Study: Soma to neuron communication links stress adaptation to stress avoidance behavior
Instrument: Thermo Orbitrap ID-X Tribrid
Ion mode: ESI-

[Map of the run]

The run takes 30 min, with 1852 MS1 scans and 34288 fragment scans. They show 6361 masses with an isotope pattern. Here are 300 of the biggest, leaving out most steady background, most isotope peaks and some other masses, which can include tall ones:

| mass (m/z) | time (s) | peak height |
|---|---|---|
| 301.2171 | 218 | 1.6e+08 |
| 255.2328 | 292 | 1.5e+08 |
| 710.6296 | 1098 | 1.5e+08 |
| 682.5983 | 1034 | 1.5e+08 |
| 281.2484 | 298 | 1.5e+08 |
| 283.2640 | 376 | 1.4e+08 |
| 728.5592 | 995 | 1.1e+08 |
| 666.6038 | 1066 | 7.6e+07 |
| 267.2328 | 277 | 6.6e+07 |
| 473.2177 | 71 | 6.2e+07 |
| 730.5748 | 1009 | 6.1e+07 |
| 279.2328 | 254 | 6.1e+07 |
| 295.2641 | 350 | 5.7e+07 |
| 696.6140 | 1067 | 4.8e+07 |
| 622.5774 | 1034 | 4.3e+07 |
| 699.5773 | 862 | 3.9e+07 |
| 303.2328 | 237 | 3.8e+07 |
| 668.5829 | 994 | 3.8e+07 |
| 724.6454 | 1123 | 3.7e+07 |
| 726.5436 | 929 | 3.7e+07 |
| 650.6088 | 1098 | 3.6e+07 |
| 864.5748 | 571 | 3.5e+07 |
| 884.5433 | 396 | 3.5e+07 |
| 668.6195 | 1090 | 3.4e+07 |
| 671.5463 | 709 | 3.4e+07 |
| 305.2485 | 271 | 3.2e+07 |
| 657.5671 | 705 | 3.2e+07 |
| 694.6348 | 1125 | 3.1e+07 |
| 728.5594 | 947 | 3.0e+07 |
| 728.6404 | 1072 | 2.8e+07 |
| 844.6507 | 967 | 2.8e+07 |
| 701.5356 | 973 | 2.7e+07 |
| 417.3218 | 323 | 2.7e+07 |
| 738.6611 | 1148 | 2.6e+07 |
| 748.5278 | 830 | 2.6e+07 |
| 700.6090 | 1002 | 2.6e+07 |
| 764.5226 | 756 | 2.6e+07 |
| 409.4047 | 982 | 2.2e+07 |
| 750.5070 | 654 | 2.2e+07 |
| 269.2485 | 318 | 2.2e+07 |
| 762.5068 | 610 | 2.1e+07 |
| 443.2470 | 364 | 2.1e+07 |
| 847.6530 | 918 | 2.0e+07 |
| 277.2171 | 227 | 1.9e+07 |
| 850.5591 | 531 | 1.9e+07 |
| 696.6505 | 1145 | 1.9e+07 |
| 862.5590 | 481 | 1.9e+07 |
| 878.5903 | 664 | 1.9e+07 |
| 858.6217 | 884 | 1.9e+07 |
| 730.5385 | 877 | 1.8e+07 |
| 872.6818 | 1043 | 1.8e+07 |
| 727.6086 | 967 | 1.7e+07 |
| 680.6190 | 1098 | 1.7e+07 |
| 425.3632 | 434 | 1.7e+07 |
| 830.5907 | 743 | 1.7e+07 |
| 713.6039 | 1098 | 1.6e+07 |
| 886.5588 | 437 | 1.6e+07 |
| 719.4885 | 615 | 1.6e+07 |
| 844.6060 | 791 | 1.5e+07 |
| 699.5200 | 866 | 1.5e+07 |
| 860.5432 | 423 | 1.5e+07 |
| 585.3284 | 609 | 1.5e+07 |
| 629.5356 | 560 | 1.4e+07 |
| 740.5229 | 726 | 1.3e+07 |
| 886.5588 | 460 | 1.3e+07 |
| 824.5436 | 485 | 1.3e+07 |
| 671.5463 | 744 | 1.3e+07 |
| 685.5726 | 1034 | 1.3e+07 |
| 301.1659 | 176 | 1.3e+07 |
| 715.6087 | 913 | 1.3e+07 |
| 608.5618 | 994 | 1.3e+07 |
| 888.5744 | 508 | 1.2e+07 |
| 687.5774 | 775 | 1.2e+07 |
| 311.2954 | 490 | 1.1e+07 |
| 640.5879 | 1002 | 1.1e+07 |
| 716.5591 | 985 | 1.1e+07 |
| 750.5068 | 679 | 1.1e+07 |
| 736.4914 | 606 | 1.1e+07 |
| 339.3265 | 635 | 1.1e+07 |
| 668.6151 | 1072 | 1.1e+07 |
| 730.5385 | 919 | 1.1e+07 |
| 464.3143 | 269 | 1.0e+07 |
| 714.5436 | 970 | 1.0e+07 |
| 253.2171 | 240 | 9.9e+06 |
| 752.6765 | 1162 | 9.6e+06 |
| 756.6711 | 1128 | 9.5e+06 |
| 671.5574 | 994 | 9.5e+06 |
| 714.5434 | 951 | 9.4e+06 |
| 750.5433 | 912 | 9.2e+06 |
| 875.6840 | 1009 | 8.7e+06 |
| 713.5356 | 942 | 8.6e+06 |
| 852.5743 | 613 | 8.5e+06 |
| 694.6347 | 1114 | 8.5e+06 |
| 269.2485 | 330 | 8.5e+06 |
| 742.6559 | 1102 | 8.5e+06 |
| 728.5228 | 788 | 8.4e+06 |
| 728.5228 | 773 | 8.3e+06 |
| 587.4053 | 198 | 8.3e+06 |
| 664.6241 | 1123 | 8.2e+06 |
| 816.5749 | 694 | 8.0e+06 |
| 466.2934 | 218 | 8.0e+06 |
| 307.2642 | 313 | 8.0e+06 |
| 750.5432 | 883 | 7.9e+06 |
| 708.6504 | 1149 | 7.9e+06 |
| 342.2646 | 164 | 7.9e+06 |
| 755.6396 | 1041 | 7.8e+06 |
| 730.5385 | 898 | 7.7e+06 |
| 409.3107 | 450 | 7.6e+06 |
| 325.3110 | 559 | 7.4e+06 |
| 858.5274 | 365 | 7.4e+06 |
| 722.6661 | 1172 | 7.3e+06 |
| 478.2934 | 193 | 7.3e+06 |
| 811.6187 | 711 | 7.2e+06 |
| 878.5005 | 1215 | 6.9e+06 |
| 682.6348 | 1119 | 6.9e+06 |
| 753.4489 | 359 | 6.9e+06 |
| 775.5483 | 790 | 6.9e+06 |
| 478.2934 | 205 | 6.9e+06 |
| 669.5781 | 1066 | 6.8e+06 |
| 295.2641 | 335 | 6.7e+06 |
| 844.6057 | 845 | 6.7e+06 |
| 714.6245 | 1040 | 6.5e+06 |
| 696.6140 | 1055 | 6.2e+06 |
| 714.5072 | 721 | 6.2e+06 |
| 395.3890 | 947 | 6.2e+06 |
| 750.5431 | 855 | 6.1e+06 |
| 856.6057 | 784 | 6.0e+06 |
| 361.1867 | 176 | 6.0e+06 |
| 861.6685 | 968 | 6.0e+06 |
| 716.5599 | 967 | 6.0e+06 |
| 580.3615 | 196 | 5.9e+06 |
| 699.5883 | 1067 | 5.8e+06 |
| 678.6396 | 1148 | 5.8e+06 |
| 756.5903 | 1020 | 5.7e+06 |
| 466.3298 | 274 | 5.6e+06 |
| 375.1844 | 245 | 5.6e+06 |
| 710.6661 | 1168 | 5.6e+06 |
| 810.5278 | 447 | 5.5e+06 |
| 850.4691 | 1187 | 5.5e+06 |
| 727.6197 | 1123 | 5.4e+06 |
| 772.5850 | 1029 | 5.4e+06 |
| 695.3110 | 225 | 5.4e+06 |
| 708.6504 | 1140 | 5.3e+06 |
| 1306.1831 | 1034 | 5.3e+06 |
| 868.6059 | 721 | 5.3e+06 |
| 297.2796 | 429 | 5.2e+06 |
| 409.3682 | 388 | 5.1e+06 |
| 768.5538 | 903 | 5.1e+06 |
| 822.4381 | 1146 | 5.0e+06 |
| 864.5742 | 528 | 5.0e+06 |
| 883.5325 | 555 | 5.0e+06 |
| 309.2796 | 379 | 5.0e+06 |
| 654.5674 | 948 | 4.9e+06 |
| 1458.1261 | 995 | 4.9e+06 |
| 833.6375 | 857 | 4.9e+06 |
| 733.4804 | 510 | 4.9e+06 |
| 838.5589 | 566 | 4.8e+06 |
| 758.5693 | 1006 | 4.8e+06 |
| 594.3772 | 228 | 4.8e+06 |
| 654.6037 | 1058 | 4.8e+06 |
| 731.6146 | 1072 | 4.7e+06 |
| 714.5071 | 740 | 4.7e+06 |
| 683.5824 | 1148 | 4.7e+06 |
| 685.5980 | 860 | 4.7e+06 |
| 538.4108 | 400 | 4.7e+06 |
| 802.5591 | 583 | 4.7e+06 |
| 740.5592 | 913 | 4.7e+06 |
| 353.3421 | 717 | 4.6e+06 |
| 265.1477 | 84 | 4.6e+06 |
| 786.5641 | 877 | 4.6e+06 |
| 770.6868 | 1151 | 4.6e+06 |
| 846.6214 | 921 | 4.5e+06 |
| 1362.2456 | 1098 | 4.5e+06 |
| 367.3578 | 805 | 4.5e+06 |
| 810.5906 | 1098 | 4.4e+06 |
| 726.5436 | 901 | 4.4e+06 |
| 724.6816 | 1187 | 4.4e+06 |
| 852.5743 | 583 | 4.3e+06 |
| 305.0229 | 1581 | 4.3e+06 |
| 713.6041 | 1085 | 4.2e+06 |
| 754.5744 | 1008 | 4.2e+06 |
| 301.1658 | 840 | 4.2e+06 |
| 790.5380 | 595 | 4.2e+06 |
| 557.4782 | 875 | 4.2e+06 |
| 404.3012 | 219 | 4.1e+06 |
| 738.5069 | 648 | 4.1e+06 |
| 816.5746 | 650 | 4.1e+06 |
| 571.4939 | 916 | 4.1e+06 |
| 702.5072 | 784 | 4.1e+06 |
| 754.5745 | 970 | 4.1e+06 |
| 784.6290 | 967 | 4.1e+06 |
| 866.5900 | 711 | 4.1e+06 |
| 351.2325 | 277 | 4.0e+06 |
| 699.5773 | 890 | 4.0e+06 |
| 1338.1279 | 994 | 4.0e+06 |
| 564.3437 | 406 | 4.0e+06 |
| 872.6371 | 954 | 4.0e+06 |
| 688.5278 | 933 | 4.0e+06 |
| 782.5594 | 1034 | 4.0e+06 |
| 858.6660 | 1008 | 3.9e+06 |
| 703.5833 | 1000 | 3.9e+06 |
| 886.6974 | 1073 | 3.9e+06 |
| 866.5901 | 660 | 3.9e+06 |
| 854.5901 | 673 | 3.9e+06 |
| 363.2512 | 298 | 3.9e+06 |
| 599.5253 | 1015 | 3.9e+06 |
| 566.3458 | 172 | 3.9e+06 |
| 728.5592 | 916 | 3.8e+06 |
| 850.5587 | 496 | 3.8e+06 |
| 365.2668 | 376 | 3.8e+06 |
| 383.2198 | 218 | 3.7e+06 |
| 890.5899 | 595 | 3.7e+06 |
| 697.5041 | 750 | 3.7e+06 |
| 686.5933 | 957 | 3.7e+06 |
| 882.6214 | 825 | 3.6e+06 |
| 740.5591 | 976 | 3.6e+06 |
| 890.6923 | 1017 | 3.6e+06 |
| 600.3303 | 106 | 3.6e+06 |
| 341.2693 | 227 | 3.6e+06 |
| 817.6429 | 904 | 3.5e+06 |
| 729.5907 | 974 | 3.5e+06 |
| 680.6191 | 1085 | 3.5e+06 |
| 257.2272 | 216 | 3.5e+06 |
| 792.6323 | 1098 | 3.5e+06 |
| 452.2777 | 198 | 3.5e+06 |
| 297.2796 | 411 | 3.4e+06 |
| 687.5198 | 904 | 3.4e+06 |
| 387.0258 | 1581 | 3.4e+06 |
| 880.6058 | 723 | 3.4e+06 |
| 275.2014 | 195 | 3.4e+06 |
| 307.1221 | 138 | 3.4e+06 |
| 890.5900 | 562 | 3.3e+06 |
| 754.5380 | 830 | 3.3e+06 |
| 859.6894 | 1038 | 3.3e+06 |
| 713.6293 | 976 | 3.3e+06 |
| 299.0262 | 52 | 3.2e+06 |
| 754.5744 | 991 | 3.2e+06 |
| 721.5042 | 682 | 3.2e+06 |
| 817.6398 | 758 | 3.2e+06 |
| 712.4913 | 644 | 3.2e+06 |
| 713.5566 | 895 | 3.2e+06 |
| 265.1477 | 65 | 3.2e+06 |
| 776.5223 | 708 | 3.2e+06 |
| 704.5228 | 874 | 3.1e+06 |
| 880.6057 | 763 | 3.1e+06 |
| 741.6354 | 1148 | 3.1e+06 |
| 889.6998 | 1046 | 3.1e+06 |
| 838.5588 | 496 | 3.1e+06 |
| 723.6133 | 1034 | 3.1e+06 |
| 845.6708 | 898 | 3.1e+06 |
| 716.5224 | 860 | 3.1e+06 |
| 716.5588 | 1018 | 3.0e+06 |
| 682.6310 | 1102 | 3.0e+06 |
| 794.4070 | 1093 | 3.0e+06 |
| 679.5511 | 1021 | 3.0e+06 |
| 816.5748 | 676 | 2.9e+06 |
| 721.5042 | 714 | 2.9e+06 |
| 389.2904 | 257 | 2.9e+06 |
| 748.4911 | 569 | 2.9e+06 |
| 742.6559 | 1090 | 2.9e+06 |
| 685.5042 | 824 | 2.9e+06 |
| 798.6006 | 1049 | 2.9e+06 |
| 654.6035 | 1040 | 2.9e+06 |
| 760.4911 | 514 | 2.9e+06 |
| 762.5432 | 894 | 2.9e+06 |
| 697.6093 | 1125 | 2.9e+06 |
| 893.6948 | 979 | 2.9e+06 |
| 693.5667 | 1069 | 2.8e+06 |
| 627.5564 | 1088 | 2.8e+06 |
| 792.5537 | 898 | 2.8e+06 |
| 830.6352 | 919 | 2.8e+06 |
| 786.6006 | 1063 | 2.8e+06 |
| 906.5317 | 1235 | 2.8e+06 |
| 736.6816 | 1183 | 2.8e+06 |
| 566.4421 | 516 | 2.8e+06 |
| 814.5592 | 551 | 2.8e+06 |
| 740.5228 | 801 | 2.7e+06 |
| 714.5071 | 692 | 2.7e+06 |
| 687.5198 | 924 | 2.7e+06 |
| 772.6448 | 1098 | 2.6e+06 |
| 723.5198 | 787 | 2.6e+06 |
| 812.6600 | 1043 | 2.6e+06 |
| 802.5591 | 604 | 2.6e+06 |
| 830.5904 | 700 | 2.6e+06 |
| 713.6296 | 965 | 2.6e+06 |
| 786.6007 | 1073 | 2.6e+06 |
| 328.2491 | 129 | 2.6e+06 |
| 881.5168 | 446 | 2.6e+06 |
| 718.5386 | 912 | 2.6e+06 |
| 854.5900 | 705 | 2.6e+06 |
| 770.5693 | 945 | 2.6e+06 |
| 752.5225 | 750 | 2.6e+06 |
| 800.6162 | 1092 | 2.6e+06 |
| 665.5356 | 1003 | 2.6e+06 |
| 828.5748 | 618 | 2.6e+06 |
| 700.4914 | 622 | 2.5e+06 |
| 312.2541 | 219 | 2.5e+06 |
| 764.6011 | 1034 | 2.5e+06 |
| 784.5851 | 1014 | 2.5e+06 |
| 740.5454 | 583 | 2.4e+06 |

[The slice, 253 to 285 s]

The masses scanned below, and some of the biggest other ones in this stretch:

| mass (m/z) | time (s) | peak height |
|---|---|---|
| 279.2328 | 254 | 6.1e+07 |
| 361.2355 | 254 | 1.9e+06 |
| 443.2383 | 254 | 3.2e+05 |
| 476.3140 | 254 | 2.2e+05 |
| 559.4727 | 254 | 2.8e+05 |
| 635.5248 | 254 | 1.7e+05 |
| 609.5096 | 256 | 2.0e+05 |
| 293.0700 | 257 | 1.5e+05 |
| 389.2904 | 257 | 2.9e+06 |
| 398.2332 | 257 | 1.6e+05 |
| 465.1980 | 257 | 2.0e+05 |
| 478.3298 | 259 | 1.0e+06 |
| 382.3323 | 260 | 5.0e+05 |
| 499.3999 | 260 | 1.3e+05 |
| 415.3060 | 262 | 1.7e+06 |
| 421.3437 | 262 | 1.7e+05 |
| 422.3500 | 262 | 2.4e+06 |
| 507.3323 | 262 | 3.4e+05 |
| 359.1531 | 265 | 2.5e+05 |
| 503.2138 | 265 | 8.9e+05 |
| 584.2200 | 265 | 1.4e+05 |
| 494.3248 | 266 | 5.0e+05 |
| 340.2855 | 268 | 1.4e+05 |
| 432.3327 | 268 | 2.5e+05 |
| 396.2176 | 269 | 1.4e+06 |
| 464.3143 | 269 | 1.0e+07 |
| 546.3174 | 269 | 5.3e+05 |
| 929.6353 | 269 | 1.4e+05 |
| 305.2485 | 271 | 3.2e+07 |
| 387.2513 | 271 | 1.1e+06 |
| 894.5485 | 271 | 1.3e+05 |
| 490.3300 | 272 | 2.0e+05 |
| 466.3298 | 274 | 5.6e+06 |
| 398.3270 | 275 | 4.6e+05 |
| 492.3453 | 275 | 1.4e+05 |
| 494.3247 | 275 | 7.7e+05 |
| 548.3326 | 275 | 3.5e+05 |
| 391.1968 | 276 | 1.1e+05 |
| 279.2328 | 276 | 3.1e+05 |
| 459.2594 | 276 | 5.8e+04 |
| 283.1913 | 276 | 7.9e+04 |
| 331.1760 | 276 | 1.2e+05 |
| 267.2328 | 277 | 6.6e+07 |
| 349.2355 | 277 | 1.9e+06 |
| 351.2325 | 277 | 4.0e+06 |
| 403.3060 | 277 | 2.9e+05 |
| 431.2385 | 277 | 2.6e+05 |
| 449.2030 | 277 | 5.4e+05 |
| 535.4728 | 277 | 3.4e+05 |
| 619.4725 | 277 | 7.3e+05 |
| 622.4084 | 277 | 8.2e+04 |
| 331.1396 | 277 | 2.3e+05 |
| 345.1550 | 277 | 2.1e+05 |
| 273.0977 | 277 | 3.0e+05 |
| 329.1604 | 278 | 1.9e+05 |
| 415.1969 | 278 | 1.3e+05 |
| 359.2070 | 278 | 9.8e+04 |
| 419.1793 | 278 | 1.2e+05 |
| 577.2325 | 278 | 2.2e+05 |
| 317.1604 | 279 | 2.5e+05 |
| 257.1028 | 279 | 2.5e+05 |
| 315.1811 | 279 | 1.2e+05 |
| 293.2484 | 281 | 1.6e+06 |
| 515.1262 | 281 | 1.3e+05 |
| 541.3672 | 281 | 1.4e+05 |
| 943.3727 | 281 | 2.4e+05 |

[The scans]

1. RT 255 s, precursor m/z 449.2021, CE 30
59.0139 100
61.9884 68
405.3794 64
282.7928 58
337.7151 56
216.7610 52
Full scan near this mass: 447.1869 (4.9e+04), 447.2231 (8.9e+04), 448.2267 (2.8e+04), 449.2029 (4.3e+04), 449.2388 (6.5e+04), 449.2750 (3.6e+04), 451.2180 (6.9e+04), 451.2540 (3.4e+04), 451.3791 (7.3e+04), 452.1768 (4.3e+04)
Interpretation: Ion formula probably C20H33O11-. Another ion of the same compound would help confirm this. Much of the strong signal is not assigned to this ion. The spectrum may be mixed.

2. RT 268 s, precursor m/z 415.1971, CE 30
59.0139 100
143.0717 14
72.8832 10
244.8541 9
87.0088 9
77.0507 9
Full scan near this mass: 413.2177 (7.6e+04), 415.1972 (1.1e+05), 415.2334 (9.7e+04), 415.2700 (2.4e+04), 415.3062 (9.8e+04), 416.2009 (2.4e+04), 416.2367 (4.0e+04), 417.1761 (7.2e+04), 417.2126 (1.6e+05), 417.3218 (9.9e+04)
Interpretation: Ion formula probably C20H31O9-. The spectrum may be mixed.
Peak assignments: 143.0717 C7H11O3-; 87.0088 C3H3O3-; 59.0139 C2H3O2-

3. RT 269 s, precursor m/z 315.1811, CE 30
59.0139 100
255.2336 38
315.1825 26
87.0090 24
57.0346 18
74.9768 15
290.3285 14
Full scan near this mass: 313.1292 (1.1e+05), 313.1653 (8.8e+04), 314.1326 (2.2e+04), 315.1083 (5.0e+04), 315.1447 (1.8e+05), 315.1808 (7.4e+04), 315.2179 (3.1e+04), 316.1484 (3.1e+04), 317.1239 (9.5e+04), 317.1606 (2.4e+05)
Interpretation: Ion formula probably C16H27O6-. The spectrum may be mixed.
Peak assignments: 315.1825 C16H27O6- precursor; 87.0090 C3H3O3-; 59.0139 C2H3O2-; 57.0346 C3H5O-

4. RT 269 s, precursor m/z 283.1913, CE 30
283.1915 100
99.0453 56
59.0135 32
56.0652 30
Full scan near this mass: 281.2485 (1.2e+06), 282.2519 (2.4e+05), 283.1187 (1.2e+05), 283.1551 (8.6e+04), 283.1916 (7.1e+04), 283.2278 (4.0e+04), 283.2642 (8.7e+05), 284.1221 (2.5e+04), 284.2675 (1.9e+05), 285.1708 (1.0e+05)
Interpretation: Ion C16H27O4-, likely [M-H]- of C16H28O4; structure open. The spectrum may be mixed.
Peak assignments: 283.1915 C16H27O4- precursor; 99.0453 C5H7O2-; 59.0135 C2H3O2-

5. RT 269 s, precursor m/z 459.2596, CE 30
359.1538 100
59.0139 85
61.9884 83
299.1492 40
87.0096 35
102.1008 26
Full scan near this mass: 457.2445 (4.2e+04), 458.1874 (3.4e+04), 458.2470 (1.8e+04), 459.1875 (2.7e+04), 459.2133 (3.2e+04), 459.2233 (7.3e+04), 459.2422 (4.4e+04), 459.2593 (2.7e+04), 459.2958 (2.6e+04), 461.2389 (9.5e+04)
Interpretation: Ion formula probably C23H39O9-. A better scan would help confirm this. Much of the strong signal is not assigned to this ion. The spectrum may be mixed.

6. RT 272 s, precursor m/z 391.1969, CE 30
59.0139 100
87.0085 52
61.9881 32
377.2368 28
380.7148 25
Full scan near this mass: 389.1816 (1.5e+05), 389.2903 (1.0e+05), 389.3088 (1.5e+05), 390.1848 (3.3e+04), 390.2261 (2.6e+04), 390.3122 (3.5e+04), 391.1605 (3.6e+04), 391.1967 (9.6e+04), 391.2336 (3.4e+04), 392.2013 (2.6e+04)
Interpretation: Ion formula probably C18H31O9-.
Peak assignments: 87.0085 C3H3O3-; 59.0139 C2H3O2-

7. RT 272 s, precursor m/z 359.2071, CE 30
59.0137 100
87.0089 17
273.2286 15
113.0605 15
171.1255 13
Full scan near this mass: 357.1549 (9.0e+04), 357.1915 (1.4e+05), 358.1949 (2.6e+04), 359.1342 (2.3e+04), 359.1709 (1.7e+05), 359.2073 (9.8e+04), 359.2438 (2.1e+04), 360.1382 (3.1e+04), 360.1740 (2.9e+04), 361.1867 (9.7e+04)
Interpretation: Ion formula probably C18H31O7-. The spectrum may be mixed.
Peak assignments: 113.0605 C6H9O2-; 87.0089 C3H3O3-; 59.0137 C2H3O2-

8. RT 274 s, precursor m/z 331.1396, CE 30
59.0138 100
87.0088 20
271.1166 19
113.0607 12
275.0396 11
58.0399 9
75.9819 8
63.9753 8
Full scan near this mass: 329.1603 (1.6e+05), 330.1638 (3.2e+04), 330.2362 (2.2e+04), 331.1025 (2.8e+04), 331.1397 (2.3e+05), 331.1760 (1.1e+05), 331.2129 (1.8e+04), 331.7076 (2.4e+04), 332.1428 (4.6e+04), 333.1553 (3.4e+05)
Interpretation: Ion formula C15H23O8-; adduct and structure open.
Peak assignments: 113.0607 C6H9O2-; 87.0088 C3H3O3-; 59.0138 C2H3O2-

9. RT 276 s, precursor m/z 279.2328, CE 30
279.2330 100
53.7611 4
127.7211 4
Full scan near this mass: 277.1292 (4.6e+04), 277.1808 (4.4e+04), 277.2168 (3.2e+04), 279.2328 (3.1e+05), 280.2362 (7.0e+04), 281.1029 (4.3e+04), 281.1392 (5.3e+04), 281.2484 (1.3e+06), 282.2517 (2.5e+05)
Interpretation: Ion formula probably C18H31O2-. A better scan would help confirm this.

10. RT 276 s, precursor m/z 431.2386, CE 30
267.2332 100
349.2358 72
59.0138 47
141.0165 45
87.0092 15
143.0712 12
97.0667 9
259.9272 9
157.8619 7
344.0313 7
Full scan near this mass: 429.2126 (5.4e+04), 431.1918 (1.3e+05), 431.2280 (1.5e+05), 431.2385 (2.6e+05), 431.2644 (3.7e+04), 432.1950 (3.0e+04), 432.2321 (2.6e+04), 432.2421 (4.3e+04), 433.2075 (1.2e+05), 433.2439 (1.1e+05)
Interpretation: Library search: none. No confident formula. The spectrum may be mixed.

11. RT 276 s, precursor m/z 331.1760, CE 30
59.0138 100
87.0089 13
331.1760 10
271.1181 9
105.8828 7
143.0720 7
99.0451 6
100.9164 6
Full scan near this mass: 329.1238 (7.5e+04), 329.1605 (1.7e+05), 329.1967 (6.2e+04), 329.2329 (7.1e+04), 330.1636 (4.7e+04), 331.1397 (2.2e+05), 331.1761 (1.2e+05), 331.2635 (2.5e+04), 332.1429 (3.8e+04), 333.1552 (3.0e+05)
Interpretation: Ion formula C16H27O7-; adduct and structure open.
Peak assignments: 331.1760 C16H27O7- precursor; 271.1181 C13H19O6-; 143.0720 C7H11O3-; 99.0451 C5H7O2-; 87.0089 C3H3O3-; 59.0138 C2H3O2-

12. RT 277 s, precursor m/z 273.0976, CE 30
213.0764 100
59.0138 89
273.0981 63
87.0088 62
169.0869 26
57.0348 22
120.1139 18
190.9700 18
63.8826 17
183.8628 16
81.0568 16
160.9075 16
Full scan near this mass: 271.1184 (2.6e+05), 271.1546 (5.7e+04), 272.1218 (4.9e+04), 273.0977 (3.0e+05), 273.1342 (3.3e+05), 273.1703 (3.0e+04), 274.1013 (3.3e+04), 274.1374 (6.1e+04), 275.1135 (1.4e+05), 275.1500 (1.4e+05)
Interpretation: Ion formula C12H17O7-; adduct and structure open.
Peak assignments: 273.0981 C12H17O7- precursor; 213.0764 C10H13O5-; 169.0869 C9H13O3-; 87.0088 C3H3O3-; 59.0138 C2H3O2-; 57.0348 C3H5O-

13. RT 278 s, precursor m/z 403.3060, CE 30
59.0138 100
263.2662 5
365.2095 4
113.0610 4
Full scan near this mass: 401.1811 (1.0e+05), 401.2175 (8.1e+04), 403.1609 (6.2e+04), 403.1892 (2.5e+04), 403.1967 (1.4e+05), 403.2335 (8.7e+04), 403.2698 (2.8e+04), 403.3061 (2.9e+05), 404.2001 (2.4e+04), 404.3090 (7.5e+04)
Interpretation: Ion formula C22H43O6-; adduct and structure open.
Peak assignments: 59.0138 C2H3O2-

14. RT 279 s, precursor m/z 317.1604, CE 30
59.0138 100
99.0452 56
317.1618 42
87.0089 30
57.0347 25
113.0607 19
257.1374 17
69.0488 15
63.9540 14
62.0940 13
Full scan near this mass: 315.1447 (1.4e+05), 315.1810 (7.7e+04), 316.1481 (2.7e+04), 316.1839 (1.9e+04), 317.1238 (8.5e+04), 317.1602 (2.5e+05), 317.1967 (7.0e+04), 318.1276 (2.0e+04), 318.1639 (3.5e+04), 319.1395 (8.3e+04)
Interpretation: Ion formula C15H25O7-; adduct and structure open.
Peak assignments: 317.1618 C15H25O7- precursor; 113.0607 C6H9O2-; 99.0452 C5H7O2-; 87.0089 C3H3O3-; 59.0138 C2H3O2-; 57.0347 C3H5O-

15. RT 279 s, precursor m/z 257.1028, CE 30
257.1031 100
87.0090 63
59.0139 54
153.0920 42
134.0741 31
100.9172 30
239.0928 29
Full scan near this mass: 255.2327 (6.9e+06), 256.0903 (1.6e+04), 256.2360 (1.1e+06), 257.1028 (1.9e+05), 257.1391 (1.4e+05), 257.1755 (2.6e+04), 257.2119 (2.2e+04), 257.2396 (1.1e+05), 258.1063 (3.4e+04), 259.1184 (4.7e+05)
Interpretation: Ion formula C12H17O6-; adduct and structure open.
Peak assignments: 257.1031 C12H17O6- precursor; 239.0928 C12H15O5-; 153.0920 C9H13O2-; 134.0741 C9H10O-•; 87.0090 C3H3O3-; 59.0139 C2H3O2-

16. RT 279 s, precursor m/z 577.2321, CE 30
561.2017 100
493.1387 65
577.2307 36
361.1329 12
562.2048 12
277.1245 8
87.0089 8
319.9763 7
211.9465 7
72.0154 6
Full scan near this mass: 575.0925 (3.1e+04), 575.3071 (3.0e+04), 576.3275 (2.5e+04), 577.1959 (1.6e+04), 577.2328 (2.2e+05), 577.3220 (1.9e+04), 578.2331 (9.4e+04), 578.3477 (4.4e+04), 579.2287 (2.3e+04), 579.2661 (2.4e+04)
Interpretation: Formula only (level 4): C25H32F2N8O6, [M-H]-.
Peak assignments: 577.2307 C25H31F2N8O6- precursor; 561.2017 C24H27F2N8O6-; 493.1387 C19H19F2N8O6-; 361.1329 C14H19F2N4O5-; 277.1245 C16H18FO3-; 87.0089 C3H3O3-

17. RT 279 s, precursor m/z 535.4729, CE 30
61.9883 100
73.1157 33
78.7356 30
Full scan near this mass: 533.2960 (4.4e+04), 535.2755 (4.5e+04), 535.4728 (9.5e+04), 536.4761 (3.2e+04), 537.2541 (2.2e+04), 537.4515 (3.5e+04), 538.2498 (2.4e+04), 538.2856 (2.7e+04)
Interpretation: Ion formula C34H63O4-; adduct and structure open. A better scan would help confirm this. Much of the strong signal is not assigned to this ion.

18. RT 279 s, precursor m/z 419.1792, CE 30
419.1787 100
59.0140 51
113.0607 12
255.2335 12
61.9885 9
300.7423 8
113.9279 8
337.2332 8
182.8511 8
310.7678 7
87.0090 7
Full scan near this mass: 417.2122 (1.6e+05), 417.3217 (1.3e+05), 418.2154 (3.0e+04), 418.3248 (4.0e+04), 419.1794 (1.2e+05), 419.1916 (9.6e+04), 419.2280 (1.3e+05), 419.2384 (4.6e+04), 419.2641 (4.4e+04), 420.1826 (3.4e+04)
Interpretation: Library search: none. No confident formula. The spectrum may be mixed.

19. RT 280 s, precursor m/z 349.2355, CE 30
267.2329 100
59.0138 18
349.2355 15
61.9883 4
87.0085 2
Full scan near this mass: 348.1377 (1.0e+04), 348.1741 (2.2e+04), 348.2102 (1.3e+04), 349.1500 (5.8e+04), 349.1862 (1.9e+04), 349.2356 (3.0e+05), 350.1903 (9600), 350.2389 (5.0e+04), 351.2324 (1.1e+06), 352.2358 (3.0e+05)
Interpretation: Ion formula C19H34NaO4-; adduct and structure open. Another ion of the same compound would help confirm this.
Peak assignments: 349.2355 C19H34NaO4- precursor; 267.2329 C17H31O2-; 59.0138 C2H3O2-

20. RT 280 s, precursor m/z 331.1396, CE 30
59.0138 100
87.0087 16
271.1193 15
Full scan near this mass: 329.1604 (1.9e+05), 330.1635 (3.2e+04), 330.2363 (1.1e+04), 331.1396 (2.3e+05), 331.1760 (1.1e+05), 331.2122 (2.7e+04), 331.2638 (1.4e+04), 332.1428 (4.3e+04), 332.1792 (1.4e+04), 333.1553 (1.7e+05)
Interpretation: Ion formula C15H23O8-; adduct and structure open.
Peak assignments: 271.1193 C13H19O6-; 87.0087 C3H3O3-; 59.0138 C2H3O2-

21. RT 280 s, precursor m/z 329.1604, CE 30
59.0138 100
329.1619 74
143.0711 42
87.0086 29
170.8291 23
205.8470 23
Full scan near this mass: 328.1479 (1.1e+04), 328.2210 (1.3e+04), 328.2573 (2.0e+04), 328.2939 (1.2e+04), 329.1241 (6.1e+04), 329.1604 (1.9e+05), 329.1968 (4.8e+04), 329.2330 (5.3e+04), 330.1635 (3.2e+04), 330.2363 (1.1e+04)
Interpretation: Ion formula probably C16H25O7-.
Peak assignments: 329.1619 C16H25O7- precursor; 143.0711 C7H11O3-; 87.0086 C3H3O3-; 59.0138 C2H3O2-

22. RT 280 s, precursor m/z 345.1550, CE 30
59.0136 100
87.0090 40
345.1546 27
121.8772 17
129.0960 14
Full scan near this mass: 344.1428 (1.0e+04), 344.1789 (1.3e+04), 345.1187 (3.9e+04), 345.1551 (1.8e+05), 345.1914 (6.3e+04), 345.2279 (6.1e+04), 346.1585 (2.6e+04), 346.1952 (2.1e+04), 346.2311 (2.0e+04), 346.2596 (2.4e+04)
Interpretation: Ion formula C16H25O8-; adduct and structure open.
Peak assignments: 345.1546 C16H25O8- precursor; 87.0090 C3H3O3-; 59.0136 C2H3O2-

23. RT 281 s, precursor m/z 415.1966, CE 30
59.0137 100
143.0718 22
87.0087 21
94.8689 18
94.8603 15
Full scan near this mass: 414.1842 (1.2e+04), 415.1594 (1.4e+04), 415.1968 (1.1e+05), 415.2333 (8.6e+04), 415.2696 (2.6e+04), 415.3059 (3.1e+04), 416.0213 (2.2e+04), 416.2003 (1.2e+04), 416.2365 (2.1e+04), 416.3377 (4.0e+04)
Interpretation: Ion formula probably C20H31O9-. The spectrum may be mixed.
Peak assignments: 143.0718 C7H11O3-; 87.0087 C3H3O3-; 59.0137 C2H3O2-

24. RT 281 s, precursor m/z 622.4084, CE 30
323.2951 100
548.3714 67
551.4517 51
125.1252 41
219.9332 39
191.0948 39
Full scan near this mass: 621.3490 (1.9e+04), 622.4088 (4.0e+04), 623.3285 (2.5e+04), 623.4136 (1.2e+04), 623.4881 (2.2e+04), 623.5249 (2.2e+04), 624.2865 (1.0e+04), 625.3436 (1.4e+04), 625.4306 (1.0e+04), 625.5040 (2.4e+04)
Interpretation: Ion formula probably C31H61NO9P-. A better scan would help confirm this.
Peak assignments: 548.3714 C28H55NO7P-; 323.2951 C21H39O2-; 191.0948 C11H13NO2-•

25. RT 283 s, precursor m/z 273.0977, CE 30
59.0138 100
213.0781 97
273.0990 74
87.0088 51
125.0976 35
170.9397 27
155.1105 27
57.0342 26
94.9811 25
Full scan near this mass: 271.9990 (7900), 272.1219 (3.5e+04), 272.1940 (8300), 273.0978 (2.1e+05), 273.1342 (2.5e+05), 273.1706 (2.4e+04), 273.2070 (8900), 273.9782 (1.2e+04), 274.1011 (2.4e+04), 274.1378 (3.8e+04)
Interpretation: Ion formula C12H17O7-; adduct and structure open.
Peak assignments: 273.0990 C12H17O7- precursor; 125.0976 C8H13O-; 87.0088 C3H3O3-; 59.0138 C2H3O2-; 57.0342 C3H5O-

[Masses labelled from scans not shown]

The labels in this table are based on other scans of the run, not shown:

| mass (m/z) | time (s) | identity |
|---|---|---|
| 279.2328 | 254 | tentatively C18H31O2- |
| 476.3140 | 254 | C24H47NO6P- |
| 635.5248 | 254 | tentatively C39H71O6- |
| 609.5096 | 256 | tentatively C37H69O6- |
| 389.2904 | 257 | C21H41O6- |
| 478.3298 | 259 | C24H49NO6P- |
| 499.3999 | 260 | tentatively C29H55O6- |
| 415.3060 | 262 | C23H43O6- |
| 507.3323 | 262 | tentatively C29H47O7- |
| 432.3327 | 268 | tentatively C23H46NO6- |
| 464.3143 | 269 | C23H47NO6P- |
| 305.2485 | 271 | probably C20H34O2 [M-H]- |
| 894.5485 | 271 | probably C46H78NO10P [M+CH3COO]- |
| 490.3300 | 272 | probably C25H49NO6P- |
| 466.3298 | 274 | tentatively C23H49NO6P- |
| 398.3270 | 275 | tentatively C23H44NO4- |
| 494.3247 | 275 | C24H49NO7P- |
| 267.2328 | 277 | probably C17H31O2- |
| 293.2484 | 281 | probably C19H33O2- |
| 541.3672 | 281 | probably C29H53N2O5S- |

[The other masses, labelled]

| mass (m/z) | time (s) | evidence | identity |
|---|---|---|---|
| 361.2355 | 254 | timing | probably [M-H+CH3COONa]- of the molecule that gives 279.2328 (tentatively C18H32O2) |
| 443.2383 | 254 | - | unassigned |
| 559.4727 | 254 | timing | probably [2M-H]- of the molecule that gives 279.2328 (tentatively C18H32O2) |
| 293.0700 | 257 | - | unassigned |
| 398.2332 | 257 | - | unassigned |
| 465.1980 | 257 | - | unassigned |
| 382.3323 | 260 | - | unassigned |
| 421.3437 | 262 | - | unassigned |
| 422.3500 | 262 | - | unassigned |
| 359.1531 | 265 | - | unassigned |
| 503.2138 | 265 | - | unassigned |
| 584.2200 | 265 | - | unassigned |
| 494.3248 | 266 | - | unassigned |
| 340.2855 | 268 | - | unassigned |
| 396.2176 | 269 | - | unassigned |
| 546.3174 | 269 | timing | probably [M-H+CH3COONa]- of the molecule that gives 464.3143 (C23H48NO6P) |
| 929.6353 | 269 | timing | probably [2M-H]- of the molecule that gives 464.3143 (C23H48NO6P) |
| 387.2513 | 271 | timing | probably [M-H+CH3COONa]- of the molecule that gives 305.2485 (C20H34O2) |
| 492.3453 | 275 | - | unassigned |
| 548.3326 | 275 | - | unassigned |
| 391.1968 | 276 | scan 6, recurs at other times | tentatively C18H31O9- (perhaps background, or a peak's tail) |
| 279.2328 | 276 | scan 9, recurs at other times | tentatively C18H31O2- (perhaps background, or a peak's tail) |
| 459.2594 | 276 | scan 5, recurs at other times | tentatively C23H39O9- (the spectrum may be mixed) (perhaps background, or a peak's tail) |
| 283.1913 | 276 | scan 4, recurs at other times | probably C16H28O4 [M-H]- (the spectrum may be mixed) (perhaps background, or a peak's tail) |
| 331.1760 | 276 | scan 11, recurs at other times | C16H27O7- (perhaps background, or a peak's tail) |
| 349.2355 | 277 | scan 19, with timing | probably [M-H+CH3COONa]- of the molecule that gives 267.2328 (C17H32O2) |
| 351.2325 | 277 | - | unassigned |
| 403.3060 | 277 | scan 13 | C22H43O6- |
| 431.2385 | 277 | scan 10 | unassigned |
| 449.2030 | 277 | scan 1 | tentatively C20H33O11- (the spectrum may be mixed) |
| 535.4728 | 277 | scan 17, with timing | probably [2M-H]- of the molecule that gives 267.2328 (C17H32O2) |
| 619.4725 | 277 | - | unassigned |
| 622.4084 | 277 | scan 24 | tentatively C31H61NO9P- |
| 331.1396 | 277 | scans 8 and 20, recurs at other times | C15H23O8- (perhaps background, or a peak's tail) |
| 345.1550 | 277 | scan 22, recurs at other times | C16H25O8- (perhaps background, or a peak's tail) |
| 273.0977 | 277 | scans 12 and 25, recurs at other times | C12H17O7- (perhaps background, or a peak's tail) |
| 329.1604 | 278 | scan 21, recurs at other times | tentatively C16H25O7- (perhaps background, or a peak's tail) |
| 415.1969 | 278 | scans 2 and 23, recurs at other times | tentatively C20H31O9- (the spectrum may be mixed) (perhaps background, or a peak's tail) |
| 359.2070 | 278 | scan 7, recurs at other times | tentatively C18H31O7- (the spectrum may be mixed) (perhaps background, or a peak's tail) |
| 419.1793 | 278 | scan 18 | unassigned |
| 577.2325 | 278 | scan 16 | probably C25H32F2N8O6 [M-H]- |
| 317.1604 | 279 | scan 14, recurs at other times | C15H25O7- (perhaps background, or a peak's tail) |
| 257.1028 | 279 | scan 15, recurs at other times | C12H17O6- (perhaps background, or a peak's tail) |
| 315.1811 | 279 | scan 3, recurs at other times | tentatively C16H27O6- (the spectrum may be mixed) (perhaps background, or a peak's tail) |
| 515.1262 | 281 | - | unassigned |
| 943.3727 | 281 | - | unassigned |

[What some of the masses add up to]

- At 254 s, 3 masses probably come from one molecule, C18H32O2: 279.2328 [M-H]-, 361.2355 [M-H+CH3COONa]- and 559.4727 [2M-H]-.
- At 269 s, 3 masses probably come from one molecule, C23H48NO6P: 464.3143 [M-H]-, 546.3174 [M-H+CH3COONa]- and 929.6353 [2M-H]-.
- At 271 s, 2 masses probably come from one molecule, C20H34O2: 305.2485 [M-H]- and 387.2513 [M-H+CH3COONa]-.
- At 277 s, 3 masses probably come from one molecule, C17H32O2: 267.2328 [M-H]-, 349.2355 [M-H+CH3COONa]- and 535.4728 [2M-H]-.